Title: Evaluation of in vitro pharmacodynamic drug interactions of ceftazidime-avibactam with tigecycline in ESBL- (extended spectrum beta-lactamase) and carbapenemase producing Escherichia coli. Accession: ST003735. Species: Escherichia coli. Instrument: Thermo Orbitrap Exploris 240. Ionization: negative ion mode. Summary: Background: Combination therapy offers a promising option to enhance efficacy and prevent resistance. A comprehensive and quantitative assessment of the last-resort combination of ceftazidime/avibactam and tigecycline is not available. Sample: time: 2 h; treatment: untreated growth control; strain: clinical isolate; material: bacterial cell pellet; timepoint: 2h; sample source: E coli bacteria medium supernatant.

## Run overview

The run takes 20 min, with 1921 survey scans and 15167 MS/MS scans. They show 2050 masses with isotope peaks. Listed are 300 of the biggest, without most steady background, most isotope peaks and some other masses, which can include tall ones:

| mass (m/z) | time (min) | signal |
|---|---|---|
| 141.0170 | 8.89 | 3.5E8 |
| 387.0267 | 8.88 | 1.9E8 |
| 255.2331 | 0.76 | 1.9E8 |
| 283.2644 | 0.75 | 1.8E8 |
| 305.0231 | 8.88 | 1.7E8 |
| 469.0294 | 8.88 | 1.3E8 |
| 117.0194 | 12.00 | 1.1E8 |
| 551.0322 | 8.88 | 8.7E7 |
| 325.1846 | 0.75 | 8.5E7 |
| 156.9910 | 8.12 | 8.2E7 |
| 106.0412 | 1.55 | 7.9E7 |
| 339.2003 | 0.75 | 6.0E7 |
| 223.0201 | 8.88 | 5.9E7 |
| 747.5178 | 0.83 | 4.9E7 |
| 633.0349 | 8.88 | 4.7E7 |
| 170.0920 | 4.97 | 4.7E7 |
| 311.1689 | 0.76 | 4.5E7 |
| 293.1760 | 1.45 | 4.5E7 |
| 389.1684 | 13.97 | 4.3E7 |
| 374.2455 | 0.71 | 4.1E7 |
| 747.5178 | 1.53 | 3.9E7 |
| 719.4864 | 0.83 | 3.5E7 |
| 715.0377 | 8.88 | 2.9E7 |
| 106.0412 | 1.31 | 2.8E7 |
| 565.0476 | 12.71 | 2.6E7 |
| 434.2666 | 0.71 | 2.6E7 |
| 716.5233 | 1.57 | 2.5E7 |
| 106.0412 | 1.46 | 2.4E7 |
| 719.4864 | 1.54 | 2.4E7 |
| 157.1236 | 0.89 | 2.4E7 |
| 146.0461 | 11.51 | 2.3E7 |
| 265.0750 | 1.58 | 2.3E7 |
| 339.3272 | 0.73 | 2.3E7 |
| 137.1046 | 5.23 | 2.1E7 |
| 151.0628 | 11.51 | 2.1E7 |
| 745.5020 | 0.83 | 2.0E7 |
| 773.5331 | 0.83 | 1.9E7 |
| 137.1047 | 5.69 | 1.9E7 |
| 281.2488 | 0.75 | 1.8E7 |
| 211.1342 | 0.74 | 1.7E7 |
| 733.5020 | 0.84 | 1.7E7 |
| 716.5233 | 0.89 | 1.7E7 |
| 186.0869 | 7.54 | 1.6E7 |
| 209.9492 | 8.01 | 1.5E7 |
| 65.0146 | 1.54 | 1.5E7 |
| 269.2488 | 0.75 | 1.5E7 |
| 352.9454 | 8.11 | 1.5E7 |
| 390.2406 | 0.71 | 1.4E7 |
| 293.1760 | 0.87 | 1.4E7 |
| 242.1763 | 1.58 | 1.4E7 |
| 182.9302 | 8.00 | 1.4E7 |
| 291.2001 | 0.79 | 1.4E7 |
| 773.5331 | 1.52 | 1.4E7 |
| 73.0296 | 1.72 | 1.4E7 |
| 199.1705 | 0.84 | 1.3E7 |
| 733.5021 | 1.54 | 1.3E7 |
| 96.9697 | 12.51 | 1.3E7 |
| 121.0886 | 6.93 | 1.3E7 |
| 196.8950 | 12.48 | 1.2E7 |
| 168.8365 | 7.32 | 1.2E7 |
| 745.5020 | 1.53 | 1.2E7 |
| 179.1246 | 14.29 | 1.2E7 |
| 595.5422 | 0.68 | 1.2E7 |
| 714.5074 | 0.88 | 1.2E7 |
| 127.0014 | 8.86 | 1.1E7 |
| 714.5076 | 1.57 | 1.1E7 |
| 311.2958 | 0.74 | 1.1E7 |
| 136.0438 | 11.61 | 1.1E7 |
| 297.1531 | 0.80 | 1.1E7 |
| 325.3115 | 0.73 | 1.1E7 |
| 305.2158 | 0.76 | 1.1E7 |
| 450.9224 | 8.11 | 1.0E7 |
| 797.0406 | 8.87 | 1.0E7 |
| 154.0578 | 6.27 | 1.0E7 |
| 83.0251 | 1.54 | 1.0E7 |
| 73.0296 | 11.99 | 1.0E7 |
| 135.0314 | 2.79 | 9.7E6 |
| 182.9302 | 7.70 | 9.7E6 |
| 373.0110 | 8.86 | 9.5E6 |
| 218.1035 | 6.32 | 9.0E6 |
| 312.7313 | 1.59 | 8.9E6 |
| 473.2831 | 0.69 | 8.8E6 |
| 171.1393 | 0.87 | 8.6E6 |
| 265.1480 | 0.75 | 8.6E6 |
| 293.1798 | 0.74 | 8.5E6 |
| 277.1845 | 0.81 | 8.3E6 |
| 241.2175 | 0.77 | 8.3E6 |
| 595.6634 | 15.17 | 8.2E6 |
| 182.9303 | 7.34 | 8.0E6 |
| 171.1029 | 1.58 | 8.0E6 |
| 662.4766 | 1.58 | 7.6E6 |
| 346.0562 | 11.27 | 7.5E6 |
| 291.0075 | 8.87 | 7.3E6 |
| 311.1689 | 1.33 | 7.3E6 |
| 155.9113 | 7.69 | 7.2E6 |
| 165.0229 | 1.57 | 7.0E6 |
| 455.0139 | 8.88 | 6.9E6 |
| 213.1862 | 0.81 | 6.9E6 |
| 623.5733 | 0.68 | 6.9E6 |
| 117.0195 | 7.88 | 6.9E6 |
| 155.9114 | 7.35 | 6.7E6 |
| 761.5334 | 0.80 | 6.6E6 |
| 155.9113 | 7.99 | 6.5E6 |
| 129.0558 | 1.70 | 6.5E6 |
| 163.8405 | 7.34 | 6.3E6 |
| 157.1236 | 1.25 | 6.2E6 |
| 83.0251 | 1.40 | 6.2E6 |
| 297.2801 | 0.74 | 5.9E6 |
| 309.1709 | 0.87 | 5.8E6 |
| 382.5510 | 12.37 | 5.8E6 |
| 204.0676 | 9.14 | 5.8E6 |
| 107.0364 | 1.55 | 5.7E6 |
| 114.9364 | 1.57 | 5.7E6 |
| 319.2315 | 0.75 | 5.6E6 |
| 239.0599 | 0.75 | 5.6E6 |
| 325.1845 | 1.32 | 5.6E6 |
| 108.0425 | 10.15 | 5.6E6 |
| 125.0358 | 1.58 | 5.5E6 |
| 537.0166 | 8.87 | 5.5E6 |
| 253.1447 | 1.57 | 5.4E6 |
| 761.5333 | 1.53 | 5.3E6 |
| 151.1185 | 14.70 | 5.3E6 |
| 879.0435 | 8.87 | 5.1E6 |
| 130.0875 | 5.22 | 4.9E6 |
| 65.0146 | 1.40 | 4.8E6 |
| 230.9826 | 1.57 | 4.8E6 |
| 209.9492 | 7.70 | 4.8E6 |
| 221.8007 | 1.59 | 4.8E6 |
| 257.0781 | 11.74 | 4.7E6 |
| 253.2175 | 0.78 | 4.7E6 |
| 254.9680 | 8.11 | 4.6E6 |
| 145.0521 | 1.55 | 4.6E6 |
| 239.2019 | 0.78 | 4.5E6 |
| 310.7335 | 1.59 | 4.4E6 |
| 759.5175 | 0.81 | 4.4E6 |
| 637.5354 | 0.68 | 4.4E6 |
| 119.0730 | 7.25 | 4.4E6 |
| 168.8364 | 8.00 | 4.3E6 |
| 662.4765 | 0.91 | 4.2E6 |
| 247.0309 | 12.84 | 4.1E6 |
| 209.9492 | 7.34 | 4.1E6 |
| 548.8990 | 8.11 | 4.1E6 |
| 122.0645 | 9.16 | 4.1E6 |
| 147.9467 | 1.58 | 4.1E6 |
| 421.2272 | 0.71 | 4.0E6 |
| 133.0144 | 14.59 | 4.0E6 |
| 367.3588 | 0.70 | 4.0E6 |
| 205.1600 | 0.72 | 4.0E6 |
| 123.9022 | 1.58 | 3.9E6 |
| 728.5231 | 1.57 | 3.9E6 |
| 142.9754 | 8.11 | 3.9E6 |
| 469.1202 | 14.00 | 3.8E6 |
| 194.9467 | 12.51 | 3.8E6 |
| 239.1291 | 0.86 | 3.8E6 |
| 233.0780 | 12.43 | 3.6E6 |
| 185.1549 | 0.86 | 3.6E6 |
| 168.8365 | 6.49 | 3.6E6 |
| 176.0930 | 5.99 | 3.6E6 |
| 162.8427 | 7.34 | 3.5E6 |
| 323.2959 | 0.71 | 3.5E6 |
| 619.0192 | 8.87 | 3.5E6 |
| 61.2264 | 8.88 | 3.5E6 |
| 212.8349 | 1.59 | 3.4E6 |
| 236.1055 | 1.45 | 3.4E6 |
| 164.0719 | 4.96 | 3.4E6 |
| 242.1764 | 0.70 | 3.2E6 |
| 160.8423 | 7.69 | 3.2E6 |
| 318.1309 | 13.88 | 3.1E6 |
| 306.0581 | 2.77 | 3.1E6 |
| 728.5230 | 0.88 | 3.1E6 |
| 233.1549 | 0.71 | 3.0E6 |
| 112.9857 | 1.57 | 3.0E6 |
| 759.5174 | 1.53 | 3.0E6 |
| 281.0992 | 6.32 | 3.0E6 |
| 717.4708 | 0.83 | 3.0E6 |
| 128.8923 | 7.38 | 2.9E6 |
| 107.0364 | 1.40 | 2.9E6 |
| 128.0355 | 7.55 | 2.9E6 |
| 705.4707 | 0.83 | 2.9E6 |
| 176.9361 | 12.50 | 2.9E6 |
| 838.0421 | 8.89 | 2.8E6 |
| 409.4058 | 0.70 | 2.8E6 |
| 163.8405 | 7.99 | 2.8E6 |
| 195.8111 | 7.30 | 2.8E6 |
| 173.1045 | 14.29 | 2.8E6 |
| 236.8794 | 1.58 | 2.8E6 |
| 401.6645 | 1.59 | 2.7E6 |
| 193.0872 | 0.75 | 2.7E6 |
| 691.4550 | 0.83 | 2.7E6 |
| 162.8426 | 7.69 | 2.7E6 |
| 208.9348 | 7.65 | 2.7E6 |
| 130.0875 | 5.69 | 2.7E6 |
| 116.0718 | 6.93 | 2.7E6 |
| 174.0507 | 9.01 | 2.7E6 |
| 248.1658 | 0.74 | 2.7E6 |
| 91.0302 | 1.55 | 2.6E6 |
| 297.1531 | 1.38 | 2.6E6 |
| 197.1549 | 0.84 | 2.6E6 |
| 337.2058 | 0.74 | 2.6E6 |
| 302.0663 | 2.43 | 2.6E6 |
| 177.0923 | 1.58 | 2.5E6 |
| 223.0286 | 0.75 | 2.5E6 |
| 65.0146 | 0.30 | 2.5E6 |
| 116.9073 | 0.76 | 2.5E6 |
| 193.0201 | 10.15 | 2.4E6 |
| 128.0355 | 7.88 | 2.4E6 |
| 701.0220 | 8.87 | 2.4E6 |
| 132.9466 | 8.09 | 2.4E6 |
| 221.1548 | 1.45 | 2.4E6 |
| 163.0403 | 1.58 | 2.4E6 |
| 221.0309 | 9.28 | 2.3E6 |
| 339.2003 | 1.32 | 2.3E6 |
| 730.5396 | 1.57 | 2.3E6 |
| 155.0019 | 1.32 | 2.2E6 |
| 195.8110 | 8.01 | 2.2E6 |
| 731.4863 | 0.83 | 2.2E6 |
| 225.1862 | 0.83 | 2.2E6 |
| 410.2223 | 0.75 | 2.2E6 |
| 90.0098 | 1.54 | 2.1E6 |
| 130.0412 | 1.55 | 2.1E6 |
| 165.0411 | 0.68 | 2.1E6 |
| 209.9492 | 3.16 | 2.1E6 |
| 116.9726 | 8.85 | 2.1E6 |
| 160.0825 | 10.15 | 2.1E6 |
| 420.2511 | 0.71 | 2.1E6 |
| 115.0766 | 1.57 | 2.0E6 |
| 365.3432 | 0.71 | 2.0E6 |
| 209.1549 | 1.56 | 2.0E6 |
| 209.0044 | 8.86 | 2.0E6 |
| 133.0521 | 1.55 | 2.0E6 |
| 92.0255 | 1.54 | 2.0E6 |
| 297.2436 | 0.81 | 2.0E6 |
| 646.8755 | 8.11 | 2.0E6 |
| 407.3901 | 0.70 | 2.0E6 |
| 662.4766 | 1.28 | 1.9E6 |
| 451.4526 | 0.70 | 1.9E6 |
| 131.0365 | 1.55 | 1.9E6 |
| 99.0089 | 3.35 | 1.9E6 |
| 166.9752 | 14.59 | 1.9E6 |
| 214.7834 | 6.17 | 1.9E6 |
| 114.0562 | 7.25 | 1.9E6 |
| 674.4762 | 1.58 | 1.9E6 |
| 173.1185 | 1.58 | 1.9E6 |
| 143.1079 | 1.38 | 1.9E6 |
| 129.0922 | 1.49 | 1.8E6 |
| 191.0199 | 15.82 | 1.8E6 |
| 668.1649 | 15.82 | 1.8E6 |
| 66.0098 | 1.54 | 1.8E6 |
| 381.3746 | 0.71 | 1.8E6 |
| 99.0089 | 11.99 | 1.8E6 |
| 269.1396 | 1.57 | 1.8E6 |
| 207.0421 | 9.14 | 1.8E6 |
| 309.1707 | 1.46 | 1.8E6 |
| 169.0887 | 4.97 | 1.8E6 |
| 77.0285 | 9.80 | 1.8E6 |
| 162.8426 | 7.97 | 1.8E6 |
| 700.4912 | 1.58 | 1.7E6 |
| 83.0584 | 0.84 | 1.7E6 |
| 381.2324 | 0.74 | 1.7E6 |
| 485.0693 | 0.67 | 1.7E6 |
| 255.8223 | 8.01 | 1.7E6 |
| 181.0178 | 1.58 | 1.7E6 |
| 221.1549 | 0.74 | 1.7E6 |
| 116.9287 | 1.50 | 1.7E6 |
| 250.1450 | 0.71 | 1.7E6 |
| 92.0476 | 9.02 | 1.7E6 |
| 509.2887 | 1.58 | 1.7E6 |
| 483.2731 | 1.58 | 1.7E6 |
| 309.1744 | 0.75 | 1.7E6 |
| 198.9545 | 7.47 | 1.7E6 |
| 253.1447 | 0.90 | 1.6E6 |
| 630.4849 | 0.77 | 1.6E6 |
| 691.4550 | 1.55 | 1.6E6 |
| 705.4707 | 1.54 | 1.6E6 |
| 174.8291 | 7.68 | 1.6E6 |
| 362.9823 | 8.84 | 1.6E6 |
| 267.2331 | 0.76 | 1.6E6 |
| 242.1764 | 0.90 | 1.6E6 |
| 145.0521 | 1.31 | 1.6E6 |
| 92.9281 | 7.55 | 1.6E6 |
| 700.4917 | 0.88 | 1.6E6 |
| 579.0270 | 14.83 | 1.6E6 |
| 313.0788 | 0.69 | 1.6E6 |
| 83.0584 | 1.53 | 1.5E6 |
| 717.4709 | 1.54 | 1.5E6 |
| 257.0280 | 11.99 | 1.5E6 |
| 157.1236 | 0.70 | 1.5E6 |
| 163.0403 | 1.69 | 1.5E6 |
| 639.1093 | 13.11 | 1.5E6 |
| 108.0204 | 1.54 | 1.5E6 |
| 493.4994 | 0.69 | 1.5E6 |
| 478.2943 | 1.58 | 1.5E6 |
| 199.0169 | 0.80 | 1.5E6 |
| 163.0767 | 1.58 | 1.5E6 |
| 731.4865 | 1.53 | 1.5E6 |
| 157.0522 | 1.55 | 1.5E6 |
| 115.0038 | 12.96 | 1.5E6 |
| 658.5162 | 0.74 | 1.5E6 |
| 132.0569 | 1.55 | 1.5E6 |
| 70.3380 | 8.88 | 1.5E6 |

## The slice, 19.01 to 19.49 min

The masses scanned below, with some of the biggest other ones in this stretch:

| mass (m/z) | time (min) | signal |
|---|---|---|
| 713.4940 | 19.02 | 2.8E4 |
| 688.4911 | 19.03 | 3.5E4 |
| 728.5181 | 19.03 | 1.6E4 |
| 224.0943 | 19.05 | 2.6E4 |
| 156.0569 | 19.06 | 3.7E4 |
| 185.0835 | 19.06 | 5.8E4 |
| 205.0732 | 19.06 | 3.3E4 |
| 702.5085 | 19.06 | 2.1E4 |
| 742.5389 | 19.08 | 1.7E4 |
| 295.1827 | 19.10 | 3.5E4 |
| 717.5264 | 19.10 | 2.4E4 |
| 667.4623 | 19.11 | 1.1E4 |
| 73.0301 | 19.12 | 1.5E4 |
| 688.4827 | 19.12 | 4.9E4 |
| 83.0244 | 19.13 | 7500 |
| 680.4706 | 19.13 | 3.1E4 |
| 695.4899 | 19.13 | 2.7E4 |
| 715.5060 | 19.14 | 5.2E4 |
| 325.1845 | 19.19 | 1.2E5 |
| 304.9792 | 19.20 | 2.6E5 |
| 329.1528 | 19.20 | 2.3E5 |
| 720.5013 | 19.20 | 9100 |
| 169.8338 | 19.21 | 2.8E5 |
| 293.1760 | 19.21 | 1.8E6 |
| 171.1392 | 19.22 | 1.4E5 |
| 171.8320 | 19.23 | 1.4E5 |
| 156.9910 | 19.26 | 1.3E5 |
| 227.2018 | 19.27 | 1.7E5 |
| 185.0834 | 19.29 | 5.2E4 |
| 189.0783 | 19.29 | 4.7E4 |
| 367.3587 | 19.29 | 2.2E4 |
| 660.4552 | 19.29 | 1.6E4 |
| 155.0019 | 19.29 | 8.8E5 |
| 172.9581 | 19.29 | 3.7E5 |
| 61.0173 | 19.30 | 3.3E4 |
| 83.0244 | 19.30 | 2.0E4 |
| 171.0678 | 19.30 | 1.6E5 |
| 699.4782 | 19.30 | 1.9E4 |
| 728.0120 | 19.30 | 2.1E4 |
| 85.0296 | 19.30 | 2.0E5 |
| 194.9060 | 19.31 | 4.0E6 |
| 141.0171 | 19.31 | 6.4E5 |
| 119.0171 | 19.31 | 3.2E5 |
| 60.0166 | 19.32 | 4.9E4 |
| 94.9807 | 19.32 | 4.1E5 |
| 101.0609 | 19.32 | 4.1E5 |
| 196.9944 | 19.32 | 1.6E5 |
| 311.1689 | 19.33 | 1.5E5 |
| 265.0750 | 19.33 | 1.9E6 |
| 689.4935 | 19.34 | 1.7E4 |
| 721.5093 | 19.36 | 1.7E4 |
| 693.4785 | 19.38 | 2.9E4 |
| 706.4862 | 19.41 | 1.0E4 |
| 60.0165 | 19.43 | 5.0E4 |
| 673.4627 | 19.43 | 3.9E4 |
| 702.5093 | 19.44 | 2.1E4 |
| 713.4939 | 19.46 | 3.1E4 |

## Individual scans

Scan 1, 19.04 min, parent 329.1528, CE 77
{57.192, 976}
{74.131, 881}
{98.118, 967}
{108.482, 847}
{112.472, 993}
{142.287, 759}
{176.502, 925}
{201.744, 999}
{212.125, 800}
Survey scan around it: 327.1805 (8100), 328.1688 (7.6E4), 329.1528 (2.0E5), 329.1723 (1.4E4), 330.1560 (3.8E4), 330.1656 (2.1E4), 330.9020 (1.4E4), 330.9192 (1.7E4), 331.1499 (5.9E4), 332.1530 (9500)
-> Best ion formula, uncertain: C17H26ClO4-. A better scan would help confirm this. Some main peaks are unassigned, so the spectrum may be mixed.

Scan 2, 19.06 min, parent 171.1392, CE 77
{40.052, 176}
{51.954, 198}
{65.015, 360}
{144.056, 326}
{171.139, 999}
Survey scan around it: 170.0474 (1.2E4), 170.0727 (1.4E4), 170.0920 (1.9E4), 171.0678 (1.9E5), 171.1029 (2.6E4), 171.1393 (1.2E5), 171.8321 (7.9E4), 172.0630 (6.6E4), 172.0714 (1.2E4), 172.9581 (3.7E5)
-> Composition C10H19O2-; not identified further. The spectrum may be mixed.

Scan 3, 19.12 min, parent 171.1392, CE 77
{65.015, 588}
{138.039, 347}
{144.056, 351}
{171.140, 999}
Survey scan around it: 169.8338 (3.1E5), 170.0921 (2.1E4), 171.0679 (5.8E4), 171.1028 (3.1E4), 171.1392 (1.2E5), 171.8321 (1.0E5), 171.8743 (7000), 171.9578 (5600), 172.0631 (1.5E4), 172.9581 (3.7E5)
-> Composition C10H19O2-; not identified further.

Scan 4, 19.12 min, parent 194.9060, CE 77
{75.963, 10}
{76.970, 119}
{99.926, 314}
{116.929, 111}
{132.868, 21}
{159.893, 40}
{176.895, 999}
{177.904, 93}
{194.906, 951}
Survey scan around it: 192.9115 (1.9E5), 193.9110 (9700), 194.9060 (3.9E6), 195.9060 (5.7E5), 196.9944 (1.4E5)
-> Reads as inorganic or metal-containing ion. (p = 0.80)

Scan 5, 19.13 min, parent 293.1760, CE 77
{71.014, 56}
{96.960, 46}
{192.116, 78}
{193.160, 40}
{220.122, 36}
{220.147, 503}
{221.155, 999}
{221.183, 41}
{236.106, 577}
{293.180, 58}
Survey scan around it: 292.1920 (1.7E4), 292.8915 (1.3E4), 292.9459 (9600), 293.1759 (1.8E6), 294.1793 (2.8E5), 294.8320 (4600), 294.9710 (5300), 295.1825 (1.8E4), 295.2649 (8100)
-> Likely CC(C)(C)C1=CC(O)(CCC(=O)O)C=C(C(C)(C)C)C1=O or a close isomer (C17H26O4, [M-H]-). (p = 0.80).
Annotated peaks: 71.014 = C3H3O2-; 193.160 = C13H21O-; 220.147 = C14H20O2-•; 221.155 = C14H21O2- (C3H4O2 lost); 236.106 = C13H16O4-•
Ranked candidates for C17H26O4 [M-H]-: 0.43 CC(C)(C)C1=CC(O)(CCC(=O)O)C=C(C(C)(C)C)C1=O; 0.57 something else

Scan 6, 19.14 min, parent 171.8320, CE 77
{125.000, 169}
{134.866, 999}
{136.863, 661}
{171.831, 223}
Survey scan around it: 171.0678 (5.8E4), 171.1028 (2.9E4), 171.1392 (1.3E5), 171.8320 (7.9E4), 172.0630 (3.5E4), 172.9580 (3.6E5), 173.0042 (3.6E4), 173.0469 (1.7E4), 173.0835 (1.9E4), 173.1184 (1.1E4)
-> Reads as inorganic or metal-containing ion. A better scan would help confirm this. (p = 0.78)

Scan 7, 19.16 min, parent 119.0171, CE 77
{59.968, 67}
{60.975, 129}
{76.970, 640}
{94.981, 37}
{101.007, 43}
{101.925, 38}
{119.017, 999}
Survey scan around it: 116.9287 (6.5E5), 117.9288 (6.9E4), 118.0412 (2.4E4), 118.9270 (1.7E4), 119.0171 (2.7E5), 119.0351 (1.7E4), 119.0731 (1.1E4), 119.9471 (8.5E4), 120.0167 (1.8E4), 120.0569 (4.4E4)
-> Best ion formula, uncertain: C4H7O2S-. (p = 0.51).
Annotated peaks: 60.975 = CHOS- (C3H6O lost); 76.970 = CHO2S- (C3H6 lost); 101.007 = C4H5OS- (H2O lost); 119.017 = precursor

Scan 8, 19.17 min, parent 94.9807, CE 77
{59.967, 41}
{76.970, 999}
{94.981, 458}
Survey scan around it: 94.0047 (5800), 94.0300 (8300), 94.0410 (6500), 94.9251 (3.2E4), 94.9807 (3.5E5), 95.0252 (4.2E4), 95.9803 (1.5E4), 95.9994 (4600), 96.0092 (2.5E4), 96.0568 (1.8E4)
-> Composition CH3O3S-; not identified further. A better scan would help confirm this. (p = 0.95).
Annotated peaks: 76.970 = CHO2S- (H2O lost); 94.981 = precursor
Ranked candidates for CH4O3S [M-H]-: 0.14 C=S(=O)(O)O; 0.06 Methanesulfonic acid, CS(=O)(=O)O; 0.04 hydroxymethanesulfinic acid, O=S(O)CO; 0.76 something else

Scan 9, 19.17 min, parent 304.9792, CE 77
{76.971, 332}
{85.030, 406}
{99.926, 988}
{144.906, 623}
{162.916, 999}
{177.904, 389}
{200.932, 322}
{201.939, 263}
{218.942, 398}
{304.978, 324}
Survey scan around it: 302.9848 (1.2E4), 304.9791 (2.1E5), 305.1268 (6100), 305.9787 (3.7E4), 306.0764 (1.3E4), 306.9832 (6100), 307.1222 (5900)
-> Reads as inorganic or metal-containing ion. (p = 0.80)

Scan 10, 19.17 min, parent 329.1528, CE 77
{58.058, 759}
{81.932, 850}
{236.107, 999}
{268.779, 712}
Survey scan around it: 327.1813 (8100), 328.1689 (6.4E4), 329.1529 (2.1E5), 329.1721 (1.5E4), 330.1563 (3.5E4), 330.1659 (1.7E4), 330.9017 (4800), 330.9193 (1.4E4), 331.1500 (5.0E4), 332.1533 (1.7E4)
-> Composition C17H26ClO4-; not identified further. This ion alone may not settle the call. Some main peaks are unassigned, so the spectrum may be mixed.

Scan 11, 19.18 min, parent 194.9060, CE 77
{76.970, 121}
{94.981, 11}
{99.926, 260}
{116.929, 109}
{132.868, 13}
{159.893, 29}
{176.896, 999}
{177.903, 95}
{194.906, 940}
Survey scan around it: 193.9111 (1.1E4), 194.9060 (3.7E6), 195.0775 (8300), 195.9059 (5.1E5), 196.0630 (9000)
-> Reads as inorganic or metal-containing ion. (p = 0.80)

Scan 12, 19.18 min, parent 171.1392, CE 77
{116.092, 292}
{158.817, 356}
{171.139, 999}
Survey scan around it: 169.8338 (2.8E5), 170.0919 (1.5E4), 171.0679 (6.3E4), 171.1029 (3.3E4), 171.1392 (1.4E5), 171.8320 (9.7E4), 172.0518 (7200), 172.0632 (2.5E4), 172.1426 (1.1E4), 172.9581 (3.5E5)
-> Composition C10H19O2-; not identified further. A better scan would help confirm this.

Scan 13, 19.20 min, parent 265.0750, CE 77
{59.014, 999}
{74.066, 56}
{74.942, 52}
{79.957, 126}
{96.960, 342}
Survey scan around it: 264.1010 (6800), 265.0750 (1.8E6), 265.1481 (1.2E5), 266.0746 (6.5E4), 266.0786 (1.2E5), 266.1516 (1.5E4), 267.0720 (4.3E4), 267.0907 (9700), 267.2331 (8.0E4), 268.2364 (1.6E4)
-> Best ion formula, uncertain: C10H17O6S-. A better scan would help confirm this. (p = 0.87).
Annotated peaks: 59.014 = C2H3O2-; 96.960 = HO4S-

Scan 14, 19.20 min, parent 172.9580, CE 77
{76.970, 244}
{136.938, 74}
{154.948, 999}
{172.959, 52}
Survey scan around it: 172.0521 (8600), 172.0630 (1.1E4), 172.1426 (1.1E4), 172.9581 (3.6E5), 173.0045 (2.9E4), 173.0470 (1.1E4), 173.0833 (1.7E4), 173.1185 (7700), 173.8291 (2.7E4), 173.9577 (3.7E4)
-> Best ion formula, uncertain: C2H5O5S2-. A better scan would help confirm this. (p = 0.84).
Annotated peaks: 76.970 = CHO2S- (CH4O3S lost); 136.938 = C2HO3S2- (2 H2O lost); 154.948 = C2H3O4S2- (H2O lost); 172.959 = precursor

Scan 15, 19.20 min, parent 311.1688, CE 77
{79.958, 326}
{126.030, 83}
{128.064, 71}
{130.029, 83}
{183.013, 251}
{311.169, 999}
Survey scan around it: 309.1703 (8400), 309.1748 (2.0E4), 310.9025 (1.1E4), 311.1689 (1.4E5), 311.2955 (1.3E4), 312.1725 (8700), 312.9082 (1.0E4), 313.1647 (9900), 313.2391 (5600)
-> Tentatively C11-LAS, CCCCCCC(CCCC)c1ccc(S(=O)(=O)O)cc1 or a related isomer (C17H28O3S, [M-H]-). (p = 0.54).
Annotated peaks: 128.064 = C10H8-•; 183.013 = C8H7O3S-; 311.169 = precursor

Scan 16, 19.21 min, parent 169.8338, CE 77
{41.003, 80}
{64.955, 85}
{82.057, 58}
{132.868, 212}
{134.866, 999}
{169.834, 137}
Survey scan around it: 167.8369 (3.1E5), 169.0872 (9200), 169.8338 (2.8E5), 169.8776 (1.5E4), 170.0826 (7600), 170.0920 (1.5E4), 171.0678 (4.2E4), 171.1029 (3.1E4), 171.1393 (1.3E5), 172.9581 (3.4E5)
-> Reads as inorganic or metal-containing ion. (p = 0.65)

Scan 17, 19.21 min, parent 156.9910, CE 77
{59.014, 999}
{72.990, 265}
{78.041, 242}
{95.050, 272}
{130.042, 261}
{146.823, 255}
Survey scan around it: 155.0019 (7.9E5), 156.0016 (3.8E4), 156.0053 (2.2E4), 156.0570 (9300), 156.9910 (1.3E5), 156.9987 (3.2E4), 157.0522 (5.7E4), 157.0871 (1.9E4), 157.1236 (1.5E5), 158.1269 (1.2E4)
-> Losses from the precursor: H3PO4 to 59.014. The spectrum may be mixed.

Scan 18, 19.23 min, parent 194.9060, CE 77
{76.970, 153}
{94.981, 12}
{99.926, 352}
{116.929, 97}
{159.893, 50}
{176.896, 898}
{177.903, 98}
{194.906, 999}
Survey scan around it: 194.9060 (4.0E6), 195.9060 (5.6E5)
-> Reads as inorganic or metal-containing ion. (p = 0.80)

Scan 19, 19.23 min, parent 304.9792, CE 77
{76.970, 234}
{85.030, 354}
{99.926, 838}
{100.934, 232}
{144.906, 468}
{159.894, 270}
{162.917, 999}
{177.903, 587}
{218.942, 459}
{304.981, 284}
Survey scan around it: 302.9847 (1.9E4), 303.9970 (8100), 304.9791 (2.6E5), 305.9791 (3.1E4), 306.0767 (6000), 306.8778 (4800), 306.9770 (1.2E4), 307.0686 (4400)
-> Reads as inorganic or metal-containing ion. (p = 0.80)

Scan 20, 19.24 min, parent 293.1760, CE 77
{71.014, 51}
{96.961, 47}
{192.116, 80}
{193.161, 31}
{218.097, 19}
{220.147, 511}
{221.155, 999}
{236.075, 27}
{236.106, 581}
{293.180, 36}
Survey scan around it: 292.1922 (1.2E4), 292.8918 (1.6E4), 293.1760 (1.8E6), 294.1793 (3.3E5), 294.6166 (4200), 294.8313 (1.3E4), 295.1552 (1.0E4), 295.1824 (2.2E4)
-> Likely CC(C)(C)C1=CC(O)(CCC(=O)O)C=C(C(C)(C)C)C1=O or a close isomer (C17H26O4, [M-H]-). (p = 0.81).
Annotated peaks: 71.014 = C3H3O2-; 220.147 = C14H20O2-•; 221.155 = C14H21O2- (C3H4O2 lost); 236.106 = C13H16O4-•
Ranked candidates for C17H26O4 [M-H]-: 0.43 CC(C)(C)C1=CC(O)(CCC(=O)O)C=C(C(C)(C)C)C1=O; 0.57 something else

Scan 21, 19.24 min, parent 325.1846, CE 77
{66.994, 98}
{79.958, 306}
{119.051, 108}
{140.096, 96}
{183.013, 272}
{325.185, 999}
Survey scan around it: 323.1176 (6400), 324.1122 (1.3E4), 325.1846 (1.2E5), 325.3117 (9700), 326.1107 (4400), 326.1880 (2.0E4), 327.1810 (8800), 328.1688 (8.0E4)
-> Ion C18H29O3S-, likely [M-H]- of C18H30O3S; structure open. (p = 0.76). Likely class: Benzene and substituted derivatives.
Annotated peaks: 119.051 = C8H7O-; 183.013 = C8H7O3S-; 325.185 = precursor

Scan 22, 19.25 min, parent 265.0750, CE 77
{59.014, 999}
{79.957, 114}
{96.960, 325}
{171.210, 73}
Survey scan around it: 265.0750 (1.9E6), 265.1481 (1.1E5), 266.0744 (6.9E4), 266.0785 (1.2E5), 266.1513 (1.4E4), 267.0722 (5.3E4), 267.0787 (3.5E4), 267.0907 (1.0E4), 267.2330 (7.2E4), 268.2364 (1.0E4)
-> Best ion formula, uncertain: C10H17O6S-. A better scan would help confirm this. (p = 0.87).
Annotated peaks: 59.014 = C2H3O2-; 96.960 = HO4S-

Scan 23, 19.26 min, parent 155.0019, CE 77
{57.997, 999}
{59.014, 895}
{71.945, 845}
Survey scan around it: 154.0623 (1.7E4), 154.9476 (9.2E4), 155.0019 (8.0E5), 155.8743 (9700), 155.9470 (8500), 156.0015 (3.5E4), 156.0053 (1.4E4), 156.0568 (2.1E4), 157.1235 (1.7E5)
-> Composition C3H7O5S-; not identified further. A better scan would help confirm this.

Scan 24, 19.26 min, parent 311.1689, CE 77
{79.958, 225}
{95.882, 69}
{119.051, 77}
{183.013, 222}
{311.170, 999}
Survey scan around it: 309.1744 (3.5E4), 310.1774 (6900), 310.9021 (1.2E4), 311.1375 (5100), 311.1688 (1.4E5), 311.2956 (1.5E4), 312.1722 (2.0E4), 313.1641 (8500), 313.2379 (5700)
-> Likely C11-LAS, CCCCCCC(CCCC)c1ccc(S(=O)(=O)O)cc1 or a close isomer (C17H28O3S, [M-H]-). (p = 0.81). Likely class: Benzene and substituted derivatives.
Annotated peaks: 119.051 = C8H7O-; 183.013 = C8H7O3S-; 311.170 = precursor
Ranked candidates for C17H28O3S [M-H]-: 0.25 C11-LAS, CCCCCCC(CCCC)c1ccc(S(=O)(=O)O)cc1; 0.11 4-undecan-3-ylbenzenesulfonic acid, CCCCCCCCC(CC)c1ccc(S(=O)(=O)O)cc1; 0.04 4-undecan-2-ylbenzenesulfonic acid, CCCCCCCCCC(C)c1ccc(S(=O)(=O)O)cc1; 0.60 something else

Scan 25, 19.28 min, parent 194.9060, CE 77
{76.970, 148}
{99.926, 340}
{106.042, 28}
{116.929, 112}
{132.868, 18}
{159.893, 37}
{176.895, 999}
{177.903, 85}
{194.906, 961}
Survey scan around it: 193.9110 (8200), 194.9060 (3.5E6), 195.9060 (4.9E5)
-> Reads as inorganic or metal-containing ion. (p = 0.80)

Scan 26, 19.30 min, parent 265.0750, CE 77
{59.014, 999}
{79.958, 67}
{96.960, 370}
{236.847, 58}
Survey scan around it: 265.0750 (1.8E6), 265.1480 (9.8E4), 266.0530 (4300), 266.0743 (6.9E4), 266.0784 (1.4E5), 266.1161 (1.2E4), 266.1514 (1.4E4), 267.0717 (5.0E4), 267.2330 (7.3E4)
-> Best ion formula, uncertain: C10H17O6S-. A better scan would help confirm this. (p = 0.87).
Annotated peaks: 59.014 = C2H3O2-; 96.960 = HO4S-

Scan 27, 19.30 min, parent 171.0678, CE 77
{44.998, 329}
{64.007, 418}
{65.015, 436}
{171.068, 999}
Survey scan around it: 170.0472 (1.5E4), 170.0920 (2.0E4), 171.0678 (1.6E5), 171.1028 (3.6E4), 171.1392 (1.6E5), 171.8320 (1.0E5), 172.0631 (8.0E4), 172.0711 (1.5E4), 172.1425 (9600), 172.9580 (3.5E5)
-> Ion C9H7N4-, likely [M-H]- of C9H8N4; structure open. (p = 0.89) The spectrum may be mixed.
Annotated peaks: 64.007 = C3N2-•; 65.015 = C3HN2-; 171.068 = precursor
Ranked candidates for C9H8N4 [M-H]-: 0.18 CN(C=CC=C(C#N)C#N)CC#N; 0.82 something else

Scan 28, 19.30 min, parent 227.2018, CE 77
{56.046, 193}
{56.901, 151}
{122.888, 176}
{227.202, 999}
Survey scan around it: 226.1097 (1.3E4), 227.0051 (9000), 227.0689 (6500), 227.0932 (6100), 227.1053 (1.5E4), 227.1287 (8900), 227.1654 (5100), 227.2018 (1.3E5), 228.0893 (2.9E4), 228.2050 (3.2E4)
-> Best ion formula, uncertain: C14H27O2-.

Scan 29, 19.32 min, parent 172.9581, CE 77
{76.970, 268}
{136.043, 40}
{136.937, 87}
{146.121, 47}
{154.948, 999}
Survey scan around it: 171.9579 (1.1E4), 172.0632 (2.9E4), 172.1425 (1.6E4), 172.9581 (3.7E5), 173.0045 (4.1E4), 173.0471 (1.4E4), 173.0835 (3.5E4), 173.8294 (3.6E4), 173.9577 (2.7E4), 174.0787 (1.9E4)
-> Best ion formula, uncertain: C2H5O5S2-. A better scan would help confirm this. (p = 0.84).
Annotated peaks: 76.970 = CHO2S- (CH4O3S lost); 136.937 = C2HO3S2- (2 H2O lost); 154.948 = C2H3O4S2- (H2O lost)

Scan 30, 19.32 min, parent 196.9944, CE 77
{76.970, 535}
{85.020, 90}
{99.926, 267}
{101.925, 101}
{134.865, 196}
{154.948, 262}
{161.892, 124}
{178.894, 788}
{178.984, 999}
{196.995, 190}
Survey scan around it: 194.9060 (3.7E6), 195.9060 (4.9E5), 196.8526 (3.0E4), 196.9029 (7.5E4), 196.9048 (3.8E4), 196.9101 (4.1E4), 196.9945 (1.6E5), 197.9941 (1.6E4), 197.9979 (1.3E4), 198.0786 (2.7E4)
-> Reads as inorganic or metal-containing ion. (p = 0.80) The spectrum may be mixed.

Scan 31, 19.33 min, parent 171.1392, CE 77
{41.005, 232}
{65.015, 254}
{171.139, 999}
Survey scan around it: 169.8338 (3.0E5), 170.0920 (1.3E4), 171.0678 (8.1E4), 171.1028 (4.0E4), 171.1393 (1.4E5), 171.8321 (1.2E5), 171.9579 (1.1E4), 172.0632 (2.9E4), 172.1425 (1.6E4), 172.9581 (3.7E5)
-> Composition C10H19O2-; not identified further. A better scan would help confirm this.

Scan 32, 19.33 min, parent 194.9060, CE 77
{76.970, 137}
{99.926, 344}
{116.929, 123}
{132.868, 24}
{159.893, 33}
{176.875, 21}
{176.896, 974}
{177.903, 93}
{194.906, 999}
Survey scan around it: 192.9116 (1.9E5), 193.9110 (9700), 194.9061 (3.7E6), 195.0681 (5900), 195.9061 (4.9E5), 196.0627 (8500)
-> Reads as inorganic or metal-containing ion. (p = 0.80)

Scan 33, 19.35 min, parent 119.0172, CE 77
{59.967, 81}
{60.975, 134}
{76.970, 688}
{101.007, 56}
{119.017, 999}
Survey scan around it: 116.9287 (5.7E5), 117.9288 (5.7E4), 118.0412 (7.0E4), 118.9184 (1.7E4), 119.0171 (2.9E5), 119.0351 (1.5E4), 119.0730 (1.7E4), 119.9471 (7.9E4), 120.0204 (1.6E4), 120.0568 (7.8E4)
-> Best ion formula, uncertain: C4H7O2S-. (p = 0.51). Likely class: Sulfonyls.
Annotated peaks: 60.975 = CHOS- (C3H6O lost); 76.970 = CHO2S- (C3H6 lost); 101.007 = C4H5OS- (H2O lost); 119.017 = precursor

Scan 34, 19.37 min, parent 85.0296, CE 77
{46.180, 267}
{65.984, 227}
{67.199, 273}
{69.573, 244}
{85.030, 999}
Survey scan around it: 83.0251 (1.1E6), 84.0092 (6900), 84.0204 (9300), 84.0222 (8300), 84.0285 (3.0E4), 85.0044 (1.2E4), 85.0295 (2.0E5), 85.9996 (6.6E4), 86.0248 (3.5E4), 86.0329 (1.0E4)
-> Best ion formula, uncertain: C4H5O2-. A better scan would help confirm this.

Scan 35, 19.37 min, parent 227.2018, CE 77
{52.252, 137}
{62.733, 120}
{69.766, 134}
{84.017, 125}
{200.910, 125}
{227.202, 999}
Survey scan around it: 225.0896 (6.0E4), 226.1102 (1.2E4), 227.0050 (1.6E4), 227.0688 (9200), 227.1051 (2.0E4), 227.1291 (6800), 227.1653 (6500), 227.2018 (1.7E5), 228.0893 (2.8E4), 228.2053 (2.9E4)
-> Composition C14H27O2-; not identified further. A better scan would help confirm this.

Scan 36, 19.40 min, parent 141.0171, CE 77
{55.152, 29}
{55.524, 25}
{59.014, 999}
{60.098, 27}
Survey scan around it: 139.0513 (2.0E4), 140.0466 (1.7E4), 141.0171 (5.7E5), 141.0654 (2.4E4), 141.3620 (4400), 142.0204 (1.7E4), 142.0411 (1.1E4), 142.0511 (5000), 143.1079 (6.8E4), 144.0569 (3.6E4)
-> Best ion formula, uncertain: C4H6NaO4-. This ion alone may not settle the call. (p = 0.88).
Annotated peaks: 59.014 = C2H3O2- (C2H3NaO2 lost)

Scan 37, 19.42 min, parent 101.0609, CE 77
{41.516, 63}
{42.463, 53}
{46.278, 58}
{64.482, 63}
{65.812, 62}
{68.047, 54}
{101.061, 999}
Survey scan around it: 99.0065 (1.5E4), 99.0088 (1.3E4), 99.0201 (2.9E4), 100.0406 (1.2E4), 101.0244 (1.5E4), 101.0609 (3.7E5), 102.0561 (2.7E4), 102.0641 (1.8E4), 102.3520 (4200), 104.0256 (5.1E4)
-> Best ion formula, uncertain: C5H9O2-. A better scan would help confirm this.

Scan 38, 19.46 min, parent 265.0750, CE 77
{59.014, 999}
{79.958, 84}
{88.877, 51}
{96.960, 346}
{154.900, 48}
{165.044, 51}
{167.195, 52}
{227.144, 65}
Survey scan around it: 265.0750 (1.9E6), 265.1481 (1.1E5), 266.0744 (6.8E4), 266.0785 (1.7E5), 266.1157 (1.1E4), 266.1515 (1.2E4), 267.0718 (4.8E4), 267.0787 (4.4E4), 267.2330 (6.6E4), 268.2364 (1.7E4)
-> Best ion formula, uncertain: C10H17O6S-. A better scan would help confirm this. (p = 0.85).
Annotated peaks: 59.014 = C2H3O2-; 96.960 = HO4S-

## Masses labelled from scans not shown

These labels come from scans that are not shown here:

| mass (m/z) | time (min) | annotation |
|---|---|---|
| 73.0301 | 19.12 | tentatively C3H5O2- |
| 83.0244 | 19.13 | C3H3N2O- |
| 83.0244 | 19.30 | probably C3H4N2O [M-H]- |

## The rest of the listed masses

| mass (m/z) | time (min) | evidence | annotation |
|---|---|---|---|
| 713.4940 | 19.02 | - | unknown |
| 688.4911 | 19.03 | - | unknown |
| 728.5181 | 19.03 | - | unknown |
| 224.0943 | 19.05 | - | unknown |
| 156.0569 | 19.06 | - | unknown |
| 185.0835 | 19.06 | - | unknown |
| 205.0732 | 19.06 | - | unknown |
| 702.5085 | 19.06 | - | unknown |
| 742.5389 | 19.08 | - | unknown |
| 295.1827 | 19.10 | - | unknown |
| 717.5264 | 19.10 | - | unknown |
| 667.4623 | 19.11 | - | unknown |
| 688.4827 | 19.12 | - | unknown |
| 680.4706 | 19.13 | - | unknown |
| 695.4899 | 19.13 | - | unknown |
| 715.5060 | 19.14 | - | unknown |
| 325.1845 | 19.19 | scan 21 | probably C18H30O3S [M-H]- |
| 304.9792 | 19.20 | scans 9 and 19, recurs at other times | probably an inorganic or metal-containing ion (perhaps background, or a peak's tail) |
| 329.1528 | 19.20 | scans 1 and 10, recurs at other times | tentatively C17H26ClO4- (the spectrum may be mixed) (perhaps background, or a peak's tail) |
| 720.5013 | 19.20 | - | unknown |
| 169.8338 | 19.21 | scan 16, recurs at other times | probably an inorganic or metal-containing ion (perhaps background, or a peak's tail) |
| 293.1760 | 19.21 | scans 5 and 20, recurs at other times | likely CC(C)(C)C1=CC(O)(CCC(=O)O)C=C(C(C)(C)C)C1=O or an isomer, C17H26O4 [M-H]-, usually a lab contaminant (perhaps background, or a peak's tail) |
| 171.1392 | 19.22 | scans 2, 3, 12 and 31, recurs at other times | probably C10H19O2- (the spectrum may be mixed) (perhaps background, or a peak's tail) |
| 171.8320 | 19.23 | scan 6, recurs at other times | probably an inorganic or metal-containing ion (perhaps background, or a peak's tail) |
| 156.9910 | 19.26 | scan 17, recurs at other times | unknown (perhaps background, or a peak's tail) |
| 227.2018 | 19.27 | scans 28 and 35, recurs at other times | tentatively C14H27O2- (perhaps background, or a peak's tail) |
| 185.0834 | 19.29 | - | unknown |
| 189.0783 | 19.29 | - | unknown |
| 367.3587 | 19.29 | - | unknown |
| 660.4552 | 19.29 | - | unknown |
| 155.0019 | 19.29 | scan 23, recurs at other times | probably C3H7O5S- (perhaps background, or a peak's tail) |
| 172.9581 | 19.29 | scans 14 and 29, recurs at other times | tentatively C2H5O5S2- (perhaps background, or a peak's tail) |
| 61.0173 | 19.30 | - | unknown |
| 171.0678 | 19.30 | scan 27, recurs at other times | probably C9H8N4 [M-H]- (the spectrum may be mixed) (perhaps background, or a peak's tail) |
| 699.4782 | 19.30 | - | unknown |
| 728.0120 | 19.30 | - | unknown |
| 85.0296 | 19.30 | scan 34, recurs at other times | tentatively C4H5O2- (perhaps background, or a peak's tail) |
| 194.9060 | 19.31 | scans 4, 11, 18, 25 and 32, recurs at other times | probably an inorganic or metal-containing ion (perhaps background, or a peak's tail) |
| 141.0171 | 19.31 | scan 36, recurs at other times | tentatively C4H6NaO4- (perhaps background, or a peak's tail) |
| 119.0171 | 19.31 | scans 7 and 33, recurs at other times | tentatively C4H7O2S- (perhaps background, or a peak's tail) |
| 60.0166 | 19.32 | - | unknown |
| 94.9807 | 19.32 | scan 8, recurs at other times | probably CH3O3S- (perhaps background, or a peak's tail) |
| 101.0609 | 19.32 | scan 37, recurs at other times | tentatively C5H9O2- (perhaps background, or a peak's tail) |
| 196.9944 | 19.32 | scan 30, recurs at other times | probably an inorganic or metal-containing ion (perhaps background, or a peak's tail) |
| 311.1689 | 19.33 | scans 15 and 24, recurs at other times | likely C11-LAS or an isomer, C17H28O3S [M-H]-, usually a lab contaminant (perhaps background, or a peak's tail) |
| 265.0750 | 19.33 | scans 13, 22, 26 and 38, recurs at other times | tentatively C10H17O6S- (perhaps background, or a peak's tail) |
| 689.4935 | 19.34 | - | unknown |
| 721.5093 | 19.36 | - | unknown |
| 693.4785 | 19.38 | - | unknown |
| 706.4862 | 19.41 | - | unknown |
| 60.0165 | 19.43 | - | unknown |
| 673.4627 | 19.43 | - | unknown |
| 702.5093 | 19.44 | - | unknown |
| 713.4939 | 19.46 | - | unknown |